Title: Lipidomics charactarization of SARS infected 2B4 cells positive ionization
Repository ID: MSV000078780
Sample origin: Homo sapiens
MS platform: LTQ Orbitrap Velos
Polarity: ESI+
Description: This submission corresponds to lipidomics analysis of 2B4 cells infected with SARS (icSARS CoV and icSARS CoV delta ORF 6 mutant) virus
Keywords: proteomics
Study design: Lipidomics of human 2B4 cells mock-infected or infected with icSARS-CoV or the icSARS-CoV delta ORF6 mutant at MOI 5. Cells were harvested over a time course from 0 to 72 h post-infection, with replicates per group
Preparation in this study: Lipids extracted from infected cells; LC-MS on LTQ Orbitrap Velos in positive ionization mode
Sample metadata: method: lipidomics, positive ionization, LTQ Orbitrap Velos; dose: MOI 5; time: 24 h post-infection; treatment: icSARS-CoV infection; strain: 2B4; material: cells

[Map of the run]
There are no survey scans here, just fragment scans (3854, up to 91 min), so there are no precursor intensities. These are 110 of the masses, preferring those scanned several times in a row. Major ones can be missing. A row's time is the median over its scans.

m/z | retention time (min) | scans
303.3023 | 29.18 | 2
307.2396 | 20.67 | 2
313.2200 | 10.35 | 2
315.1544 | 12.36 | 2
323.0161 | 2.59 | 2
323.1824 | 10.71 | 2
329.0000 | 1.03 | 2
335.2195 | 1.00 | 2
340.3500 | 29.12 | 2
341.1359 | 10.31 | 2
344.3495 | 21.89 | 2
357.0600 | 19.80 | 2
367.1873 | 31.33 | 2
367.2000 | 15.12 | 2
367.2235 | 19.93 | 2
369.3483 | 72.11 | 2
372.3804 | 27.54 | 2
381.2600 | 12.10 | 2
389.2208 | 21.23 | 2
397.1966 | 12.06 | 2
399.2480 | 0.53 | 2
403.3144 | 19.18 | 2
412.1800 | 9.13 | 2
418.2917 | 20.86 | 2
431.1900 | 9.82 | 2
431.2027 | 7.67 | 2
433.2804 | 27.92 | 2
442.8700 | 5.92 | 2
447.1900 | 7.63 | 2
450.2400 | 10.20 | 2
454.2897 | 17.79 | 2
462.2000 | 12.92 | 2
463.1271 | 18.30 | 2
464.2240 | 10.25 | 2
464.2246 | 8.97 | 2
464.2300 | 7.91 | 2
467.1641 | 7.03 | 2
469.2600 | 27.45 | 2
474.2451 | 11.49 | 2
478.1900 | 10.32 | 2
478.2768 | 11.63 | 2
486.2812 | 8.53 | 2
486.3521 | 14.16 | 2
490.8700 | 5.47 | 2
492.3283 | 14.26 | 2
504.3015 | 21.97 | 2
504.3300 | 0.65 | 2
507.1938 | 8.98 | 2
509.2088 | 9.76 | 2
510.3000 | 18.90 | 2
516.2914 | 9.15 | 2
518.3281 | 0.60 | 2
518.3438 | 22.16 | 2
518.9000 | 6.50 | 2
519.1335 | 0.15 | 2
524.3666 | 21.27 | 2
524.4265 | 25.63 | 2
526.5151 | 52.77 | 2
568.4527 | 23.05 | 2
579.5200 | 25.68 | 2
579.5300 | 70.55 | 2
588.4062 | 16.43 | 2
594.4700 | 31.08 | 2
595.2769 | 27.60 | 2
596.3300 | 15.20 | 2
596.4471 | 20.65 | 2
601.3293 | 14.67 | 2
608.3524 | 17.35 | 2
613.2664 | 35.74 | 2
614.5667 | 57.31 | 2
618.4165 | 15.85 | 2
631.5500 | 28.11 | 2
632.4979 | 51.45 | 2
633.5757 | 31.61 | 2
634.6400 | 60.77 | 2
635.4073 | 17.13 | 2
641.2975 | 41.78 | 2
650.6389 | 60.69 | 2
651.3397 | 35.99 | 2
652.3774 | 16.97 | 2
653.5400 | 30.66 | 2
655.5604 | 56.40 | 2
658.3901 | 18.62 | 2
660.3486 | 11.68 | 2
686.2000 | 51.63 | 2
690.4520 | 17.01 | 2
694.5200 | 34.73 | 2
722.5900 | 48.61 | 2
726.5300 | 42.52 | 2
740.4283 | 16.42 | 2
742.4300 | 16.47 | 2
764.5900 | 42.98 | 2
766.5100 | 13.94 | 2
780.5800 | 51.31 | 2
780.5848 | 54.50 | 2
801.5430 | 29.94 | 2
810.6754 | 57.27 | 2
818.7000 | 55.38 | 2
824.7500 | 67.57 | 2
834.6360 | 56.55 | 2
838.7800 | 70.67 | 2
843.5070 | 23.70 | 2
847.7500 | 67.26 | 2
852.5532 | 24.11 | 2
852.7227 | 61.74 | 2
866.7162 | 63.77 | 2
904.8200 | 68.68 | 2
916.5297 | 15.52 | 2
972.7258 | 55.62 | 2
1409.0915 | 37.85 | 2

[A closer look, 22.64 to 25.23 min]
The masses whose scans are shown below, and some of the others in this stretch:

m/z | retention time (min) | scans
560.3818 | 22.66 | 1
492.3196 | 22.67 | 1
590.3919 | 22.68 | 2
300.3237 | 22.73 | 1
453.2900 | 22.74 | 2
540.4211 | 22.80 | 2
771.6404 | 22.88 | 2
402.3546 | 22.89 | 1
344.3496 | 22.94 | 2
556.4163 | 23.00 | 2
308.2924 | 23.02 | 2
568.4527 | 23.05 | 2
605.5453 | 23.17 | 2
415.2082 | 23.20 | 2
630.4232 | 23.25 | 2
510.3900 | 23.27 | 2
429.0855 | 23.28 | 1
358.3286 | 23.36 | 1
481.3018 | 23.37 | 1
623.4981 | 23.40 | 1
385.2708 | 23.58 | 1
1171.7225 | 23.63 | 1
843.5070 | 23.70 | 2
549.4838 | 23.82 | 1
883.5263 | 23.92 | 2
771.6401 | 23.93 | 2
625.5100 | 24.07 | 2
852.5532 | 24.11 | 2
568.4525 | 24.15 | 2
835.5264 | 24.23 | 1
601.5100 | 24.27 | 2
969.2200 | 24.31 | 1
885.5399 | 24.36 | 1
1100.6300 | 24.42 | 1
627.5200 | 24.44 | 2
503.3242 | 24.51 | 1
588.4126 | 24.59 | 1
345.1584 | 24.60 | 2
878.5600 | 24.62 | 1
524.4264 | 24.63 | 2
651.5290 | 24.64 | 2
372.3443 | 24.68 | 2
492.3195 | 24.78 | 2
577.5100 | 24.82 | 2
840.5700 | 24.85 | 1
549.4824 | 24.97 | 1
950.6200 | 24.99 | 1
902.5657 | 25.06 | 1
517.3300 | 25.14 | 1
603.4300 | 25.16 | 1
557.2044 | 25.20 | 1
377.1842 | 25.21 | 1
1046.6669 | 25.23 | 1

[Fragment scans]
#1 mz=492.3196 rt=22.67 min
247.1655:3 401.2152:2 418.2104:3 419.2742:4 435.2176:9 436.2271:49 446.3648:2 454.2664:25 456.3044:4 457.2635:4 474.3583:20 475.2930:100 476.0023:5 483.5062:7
Ion formula C28H47NO4P+; adduct and structure open. This ion alone may not settle the call.
Assigned peaks: m/z 475.2930 C28H44O4P+ loss of NH3

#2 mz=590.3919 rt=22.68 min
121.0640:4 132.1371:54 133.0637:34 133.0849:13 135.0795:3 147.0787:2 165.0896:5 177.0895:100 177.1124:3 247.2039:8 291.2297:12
Low-mass fragments fit 133.0849 C6H13O3+, 132.1371 C7H18NO+. No formula scored well. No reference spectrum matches.

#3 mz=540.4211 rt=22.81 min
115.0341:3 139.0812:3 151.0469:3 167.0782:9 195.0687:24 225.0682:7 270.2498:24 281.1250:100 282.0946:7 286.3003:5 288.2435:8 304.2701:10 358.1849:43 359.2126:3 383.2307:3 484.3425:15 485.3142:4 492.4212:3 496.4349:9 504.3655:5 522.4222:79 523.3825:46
Tentative composition C31H58NO6+.

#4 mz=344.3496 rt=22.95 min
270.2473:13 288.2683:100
Ion formula C21H46NO2+; adduct and structure open. A better scan would help confirm this. Some main peaks are unassigned, so the spectrum may be mixed.

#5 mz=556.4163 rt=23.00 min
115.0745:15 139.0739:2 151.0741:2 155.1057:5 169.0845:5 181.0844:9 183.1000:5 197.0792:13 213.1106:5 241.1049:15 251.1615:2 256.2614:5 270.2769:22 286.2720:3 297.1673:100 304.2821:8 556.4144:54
Tentative composition C31H58NO7+.
Assigned peaks: m/z 115.0745 C6H11O2+; m/z 155.1057 C9H15O2+; m/z 169.0845 C9H13O3+; m/z 181.0844 C10H13O3+; m/z 183.1000 C10H15O3+; m/z 197.0792 C10H13O4+; m/z 213.1106 C11H17O4+; m/z 241.1049 C12H17O5+; m/z 256.2614 C16H34NO+; m/z 270.2769 C17H36NO+; m/z 297.1673 C16H25O5+; m/z 304.2821 C17H38NO3+; m/z 556.4144 precursor

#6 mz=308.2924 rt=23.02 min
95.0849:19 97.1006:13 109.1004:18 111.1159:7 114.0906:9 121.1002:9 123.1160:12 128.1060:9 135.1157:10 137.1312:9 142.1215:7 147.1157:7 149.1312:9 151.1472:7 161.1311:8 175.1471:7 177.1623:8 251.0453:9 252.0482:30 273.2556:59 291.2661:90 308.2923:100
A weak lead: FA 20:2 amide, C20H37NO, [M+H]+.
Assigned peaks: m/z 95.0849 C7H11+; m/z 97.1006 C7H13+; m/z 109.1004 C8H13+ loss of C12H25NO; m/z 111.1159 C8H15+ loss of C12H23NO; m/z 114.0906 C6H12NO+ loss of C14H26; m/z 121.1002 C9H13+ loss of C11H25NO; m/z 123.1160 C9H15+ loss of C11H23NO; m/z 128.1060 C7H14NO+ loss of C13H24; m/z 135.1157 C10H15+ loss of C10H23NO; m/z 137.1312 C10H17+ loss of C10H21NO; m/z 142.1215 C8H16NO+ loss of C12H22; m/z 147.1157 C11H15+; m/z 149.1312 C11H17+ loss of C9H21NO; m/z 151.1472 C11H19+ loss of C9H19NO; m/z 161.1311 C12H17+; m/z 177.1623 C13H21+ loss of C7H17NO; m/z 273.2556 C20H33+ loss of H2O + NH3; m/z 291.2661 C20H35O+ loss of NH3; m/z 308.2923 precursor

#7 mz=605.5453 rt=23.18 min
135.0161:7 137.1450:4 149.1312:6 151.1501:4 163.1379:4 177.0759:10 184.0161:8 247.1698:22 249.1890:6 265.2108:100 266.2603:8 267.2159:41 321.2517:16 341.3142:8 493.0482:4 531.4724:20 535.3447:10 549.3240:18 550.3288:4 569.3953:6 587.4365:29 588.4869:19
Tentative composition C39H73O4+.

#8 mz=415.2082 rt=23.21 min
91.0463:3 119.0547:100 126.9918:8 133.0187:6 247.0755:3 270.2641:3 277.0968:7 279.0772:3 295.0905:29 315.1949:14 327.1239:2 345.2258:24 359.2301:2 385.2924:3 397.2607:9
Tentative composition C24H31O6+. A better scan would help confirm this.

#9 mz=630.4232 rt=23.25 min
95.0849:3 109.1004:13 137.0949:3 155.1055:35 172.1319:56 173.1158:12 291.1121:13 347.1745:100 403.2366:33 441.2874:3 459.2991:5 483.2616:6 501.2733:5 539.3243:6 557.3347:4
Tentative composition C37H61NO5P+.
Assigned peaks: m/z 109.1004 C8H13+; m/z 155.1055 C9H15O2+; m/z 172.1319 C9H18NO2+; m/z 291.1121 C16H20O3P+; m/z 347.1745 C20H28O3P+; m/z 403.2366 C24H36O3P+; m/z 459.2991 C28H44O3P+ loss of C9H17NO2; m/z 501.2733 C29H42O5P+ loss of C8H19N; m/z 557.3347 C33H50O5P+ loss of C4H11N

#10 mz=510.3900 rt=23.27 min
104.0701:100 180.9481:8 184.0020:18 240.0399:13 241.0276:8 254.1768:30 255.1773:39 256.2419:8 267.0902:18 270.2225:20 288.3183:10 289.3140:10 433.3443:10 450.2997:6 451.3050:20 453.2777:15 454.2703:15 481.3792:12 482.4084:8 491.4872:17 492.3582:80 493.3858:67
Tentative composition C33H52NO3+.
Assigned peaks: m/z 104.0701 C4H10NO2+; m/z 433.3443 C31H45O+ loss of C2H7NO2; m/z 492.3582 C33H48O3+•; m/z 493.3858 C33H51NO2+•

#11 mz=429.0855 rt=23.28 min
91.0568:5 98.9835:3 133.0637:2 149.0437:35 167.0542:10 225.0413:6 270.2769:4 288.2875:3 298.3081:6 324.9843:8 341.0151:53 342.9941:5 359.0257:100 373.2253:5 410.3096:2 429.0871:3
Reads as siloxane background ion.

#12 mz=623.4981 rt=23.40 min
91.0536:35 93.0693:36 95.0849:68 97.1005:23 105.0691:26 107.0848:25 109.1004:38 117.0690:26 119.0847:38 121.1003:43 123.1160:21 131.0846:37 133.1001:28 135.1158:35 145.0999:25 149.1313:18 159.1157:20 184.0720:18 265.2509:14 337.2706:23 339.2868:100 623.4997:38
C41H67O4+; most likely C41H68O5 as [M+H-H2O]+. No structure assigned. Likely class: Glycerolipids.
Assigned peaks: m/z 91.0536 C7H7+; m/z 93.0693 C7H9+; m/z 95.0849 C7H11+; m/z 97.1005 C7H13+; m/z 105.0691 C8H9+; m/z 107.0848 C8H11+; m/z 109.1004 C8H13+; m/z 117.0690 C9H9+; m/z 119.0847 C9H11+; m/z 121.1003 C9H13+; m/z 123.1160 C9H15+; m/z 131.0846 C10H11+; m/z 133.1001 C10H13+; m/z 135.1158 C10H15+; m/z 145.0999 C11H13+; m/z 149.1313 C11H17+; m/z 159.1157 C12H15+; m/z 265.2509 C18H33O+; m/z 337.2706 C21H37O3+; m/z 339.2868 C21H39O3+; m/z 623.4997 precursor

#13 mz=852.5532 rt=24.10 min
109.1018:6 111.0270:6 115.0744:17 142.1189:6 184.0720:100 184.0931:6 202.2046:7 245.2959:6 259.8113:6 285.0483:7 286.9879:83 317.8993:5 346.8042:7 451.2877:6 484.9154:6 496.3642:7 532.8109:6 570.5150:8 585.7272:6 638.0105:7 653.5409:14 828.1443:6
Tentative composition C43H83NO13P+. This ion alone may not settle the call.
Assigned peaks: m/z 111.0270 C2H7O5+; m/z 115.0744 C6H11O2+; m/z 184.0720 C5H15NO4P+; m/z 451.2877 C22H43O9+; m/z 653.5409 C36H78O7P+ loss of C7H5NO6

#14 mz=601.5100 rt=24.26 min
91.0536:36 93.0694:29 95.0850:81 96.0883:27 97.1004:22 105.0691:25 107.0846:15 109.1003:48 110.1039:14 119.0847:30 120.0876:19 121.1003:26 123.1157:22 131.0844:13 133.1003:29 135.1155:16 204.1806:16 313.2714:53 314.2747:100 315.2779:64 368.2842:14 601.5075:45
Low-mass fragments fit 135.1155 C10H15+, 133.1003 C10H13+, 131.0844 C10H11+, 123.1157 C9H15+, 121.1003 C9H13+, 119.0847 C9H11+, 109.1003 C8H13+, 107.0846 C8H11+, 105.0691 C8H9+, 97.1004 C7H13+, 95.0850 C7H11+, 93.0694 C7H9+, 91.0536 C7H7+. Commonly read as 91.0536 (benzyl or tropylium), though other structures fit. No formula scored well. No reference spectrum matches.

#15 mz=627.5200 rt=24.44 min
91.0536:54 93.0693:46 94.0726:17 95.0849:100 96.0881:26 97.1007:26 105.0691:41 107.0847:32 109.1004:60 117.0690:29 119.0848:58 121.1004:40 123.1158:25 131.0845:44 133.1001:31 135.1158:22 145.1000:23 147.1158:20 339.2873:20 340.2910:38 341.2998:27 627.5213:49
Low-mass fragments fit 147.1158 C11H15+, 145.1000 C11H13+, 135.1158 C10H15+, 133.1001 C10H13+, 131.0845 C10H11+, 123.1158 C9H15+, 121.1004 C9H13+, 119.0848 C9H11+, 117.0690 C9H9+, 109.1004 C8H13+, 107.0847 C8H11+, 105.0691 C8H9+, 97.1007 C7H13+, 95.0849 C7H11+, 93.0693 C7H9+, 91.0536 C7H7+. Commonly read as 91.0536 (benzyl or tropylium), though other structures fit. No formula scored well. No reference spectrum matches.

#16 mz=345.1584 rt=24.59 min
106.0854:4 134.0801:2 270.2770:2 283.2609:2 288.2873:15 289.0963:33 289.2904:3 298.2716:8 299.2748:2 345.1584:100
Mass differences fit C4H8 to 289.0963. Low-mass fragments fit 134.0801 C5H12NO3+, 106.0854 C4H12NO2+. No formula scored well. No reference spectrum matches.

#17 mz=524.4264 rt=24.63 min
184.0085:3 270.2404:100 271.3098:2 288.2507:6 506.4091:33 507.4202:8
Tentative composition C31H58NO5+. A better scan would help confirm this.
Assigned peaks: m/z 270.2404 C16H32NO2+; m/z 288.2507 C16H34NO3+

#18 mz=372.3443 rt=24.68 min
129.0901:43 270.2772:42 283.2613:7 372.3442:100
Tentative composition C22H46NO3+.
Assigned peaks: m/z 129.0901 C7H13O2+; m/z 270.2772 C17H36NO+ loss of C5H10O2; m/z 283.2613 C18H35O2+ loss of C4H11NO; m/z 372.3442 precursor

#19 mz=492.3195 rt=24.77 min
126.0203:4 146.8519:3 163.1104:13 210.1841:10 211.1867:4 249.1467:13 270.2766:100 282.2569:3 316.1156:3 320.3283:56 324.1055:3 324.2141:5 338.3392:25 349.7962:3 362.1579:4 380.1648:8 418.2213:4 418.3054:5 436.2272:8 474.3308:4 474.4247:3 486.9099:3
Low-mass fragments fit 163.1104 C11H15O+. Candidate ion formulas, none certain: C28H47NO4P+, score 0.26. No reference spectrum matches.

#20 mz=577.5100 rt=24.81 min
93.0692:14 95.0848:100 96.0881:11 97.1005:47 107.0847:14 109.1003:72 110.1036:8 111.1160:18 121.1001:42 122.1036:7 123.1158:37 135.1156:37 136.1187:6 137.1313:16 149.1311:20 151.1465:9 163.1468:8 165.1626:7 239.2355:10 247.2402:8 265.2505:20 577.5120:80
Low-mass fragments fit 165.1626 C12H21+, 163.1468 C12H19+, 151.1465 C11H19+, 149.1311 C11H17+, 137.1313 C10H17+, 135.1156 C10H15+, 123.1158 C9H15+, 121.1001 C9H13+, 111.1160 C8H15+, 109.1003 C8H13+, 107.0847 C8H11+, 97.1005 C7H13+, 95.0848 C7H11+, 93.0692 C7H9+. Candidate ion formulas, none certain: C32H69N2O6+, score 0.46. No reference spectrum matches.

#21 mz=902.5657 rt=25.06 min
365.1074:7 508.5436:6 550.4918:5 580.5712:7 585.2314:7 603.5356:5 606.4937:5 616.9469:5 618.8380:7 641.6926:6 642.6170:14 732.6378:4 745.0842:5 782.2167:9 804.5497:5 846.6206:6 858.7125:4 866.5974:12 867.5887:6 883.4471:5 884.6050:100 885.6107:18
Tentative composition C47H85NO13P+. This ion alone may not settle the call. Some main peaks are unassigned, so the spectrum may be mixed.

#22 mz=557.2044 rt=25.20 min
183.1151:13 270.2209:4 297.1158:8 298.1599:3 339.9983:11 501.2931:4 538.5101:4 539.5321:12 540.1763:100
Candidate ion formulas, none certain: C19H39N2NaO13P+, score 0.09. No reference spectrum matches.

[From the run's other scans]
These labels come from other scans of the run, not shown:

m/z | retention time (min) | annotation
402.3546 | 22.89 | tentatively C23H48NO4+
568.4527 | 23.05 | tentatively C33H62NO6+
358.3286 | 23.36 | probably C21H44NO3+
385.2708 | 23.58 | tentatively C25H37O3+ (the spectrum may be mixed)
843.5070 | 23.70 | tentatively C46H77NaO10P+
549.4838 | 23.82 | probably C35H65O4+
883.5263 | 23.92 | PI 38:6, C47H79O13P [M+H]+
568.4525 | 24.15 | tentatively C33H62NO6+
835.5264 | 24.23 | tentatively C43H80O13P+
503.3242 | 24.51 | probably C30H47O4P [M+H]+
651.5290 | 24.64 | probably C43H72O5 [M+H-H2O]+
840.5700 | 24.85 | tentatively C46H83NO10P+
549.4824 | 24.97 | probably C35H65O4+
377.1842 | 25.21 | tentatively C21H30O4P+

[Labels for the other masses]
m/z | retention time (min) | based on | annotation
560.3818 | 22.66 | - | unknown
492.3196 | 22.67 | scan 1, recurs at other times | probably C28H47NO4P+ (perhaps background, or a peak's tail)
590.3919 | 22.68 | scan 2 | unknown
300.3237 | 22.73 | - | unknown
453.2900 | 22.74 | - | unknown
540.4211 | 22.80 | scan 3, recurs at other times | tentatively C31H58NO6+ (perhaps background, or a peak's tail)
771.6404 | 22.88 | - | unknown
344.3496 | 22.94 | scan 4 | probably C21H46NO2+ (the spectrum may be mixed)
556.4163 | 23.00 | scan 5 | tentatively C31H58NO7+
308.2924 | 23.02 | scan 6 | tentatively FA 20:2 amide, C20H37NO [M+H]+
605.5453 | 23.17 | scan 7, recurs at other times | tentatively C39H73O4+ (perhaps background, or a peak's tail)
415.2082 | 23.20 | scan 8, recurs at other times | tentatively C24H31O6+ (perhaps background, or a peak's tail)
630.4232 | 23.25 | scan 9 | tentatively C37H61NO5P+
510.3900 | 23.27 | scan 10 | tentatively C33H52NO3+
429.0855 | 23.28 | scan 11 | probably a siloxane background ion
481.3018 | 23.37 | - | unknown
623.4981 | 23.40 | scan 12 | probably C41H68O5 [M+H-H2O]+
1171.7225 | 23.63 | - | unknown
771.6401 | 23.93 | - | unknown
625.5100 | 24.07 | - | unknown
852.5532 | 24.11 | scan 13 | tentatively C43H83NO13P+
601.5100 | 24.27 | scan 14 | unknown
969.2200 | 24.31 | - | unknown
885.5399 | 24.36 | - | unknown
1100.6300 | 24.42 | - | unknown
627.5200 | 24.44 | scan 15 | unknown
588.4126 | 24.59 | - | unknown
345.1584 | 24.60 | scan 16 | unknown
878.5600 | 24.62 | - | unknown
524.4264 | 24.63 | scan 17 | tentatively C31H58NO5+
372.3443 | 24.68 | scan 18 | tentatively C22H46NO3+
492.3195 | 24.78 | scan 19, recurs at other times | unknown (perhaps background, or a peak's tail)
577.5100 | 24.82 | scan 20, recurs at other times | unknown (perhaps background, or a peak's tail)
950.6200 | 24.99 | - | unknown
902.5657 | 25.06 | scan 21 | tentatively C47H85NO13P+ (the spectrum may be mixed)
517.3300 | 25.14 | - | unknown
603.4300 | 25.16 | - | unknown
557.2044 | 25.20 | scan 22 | unknown
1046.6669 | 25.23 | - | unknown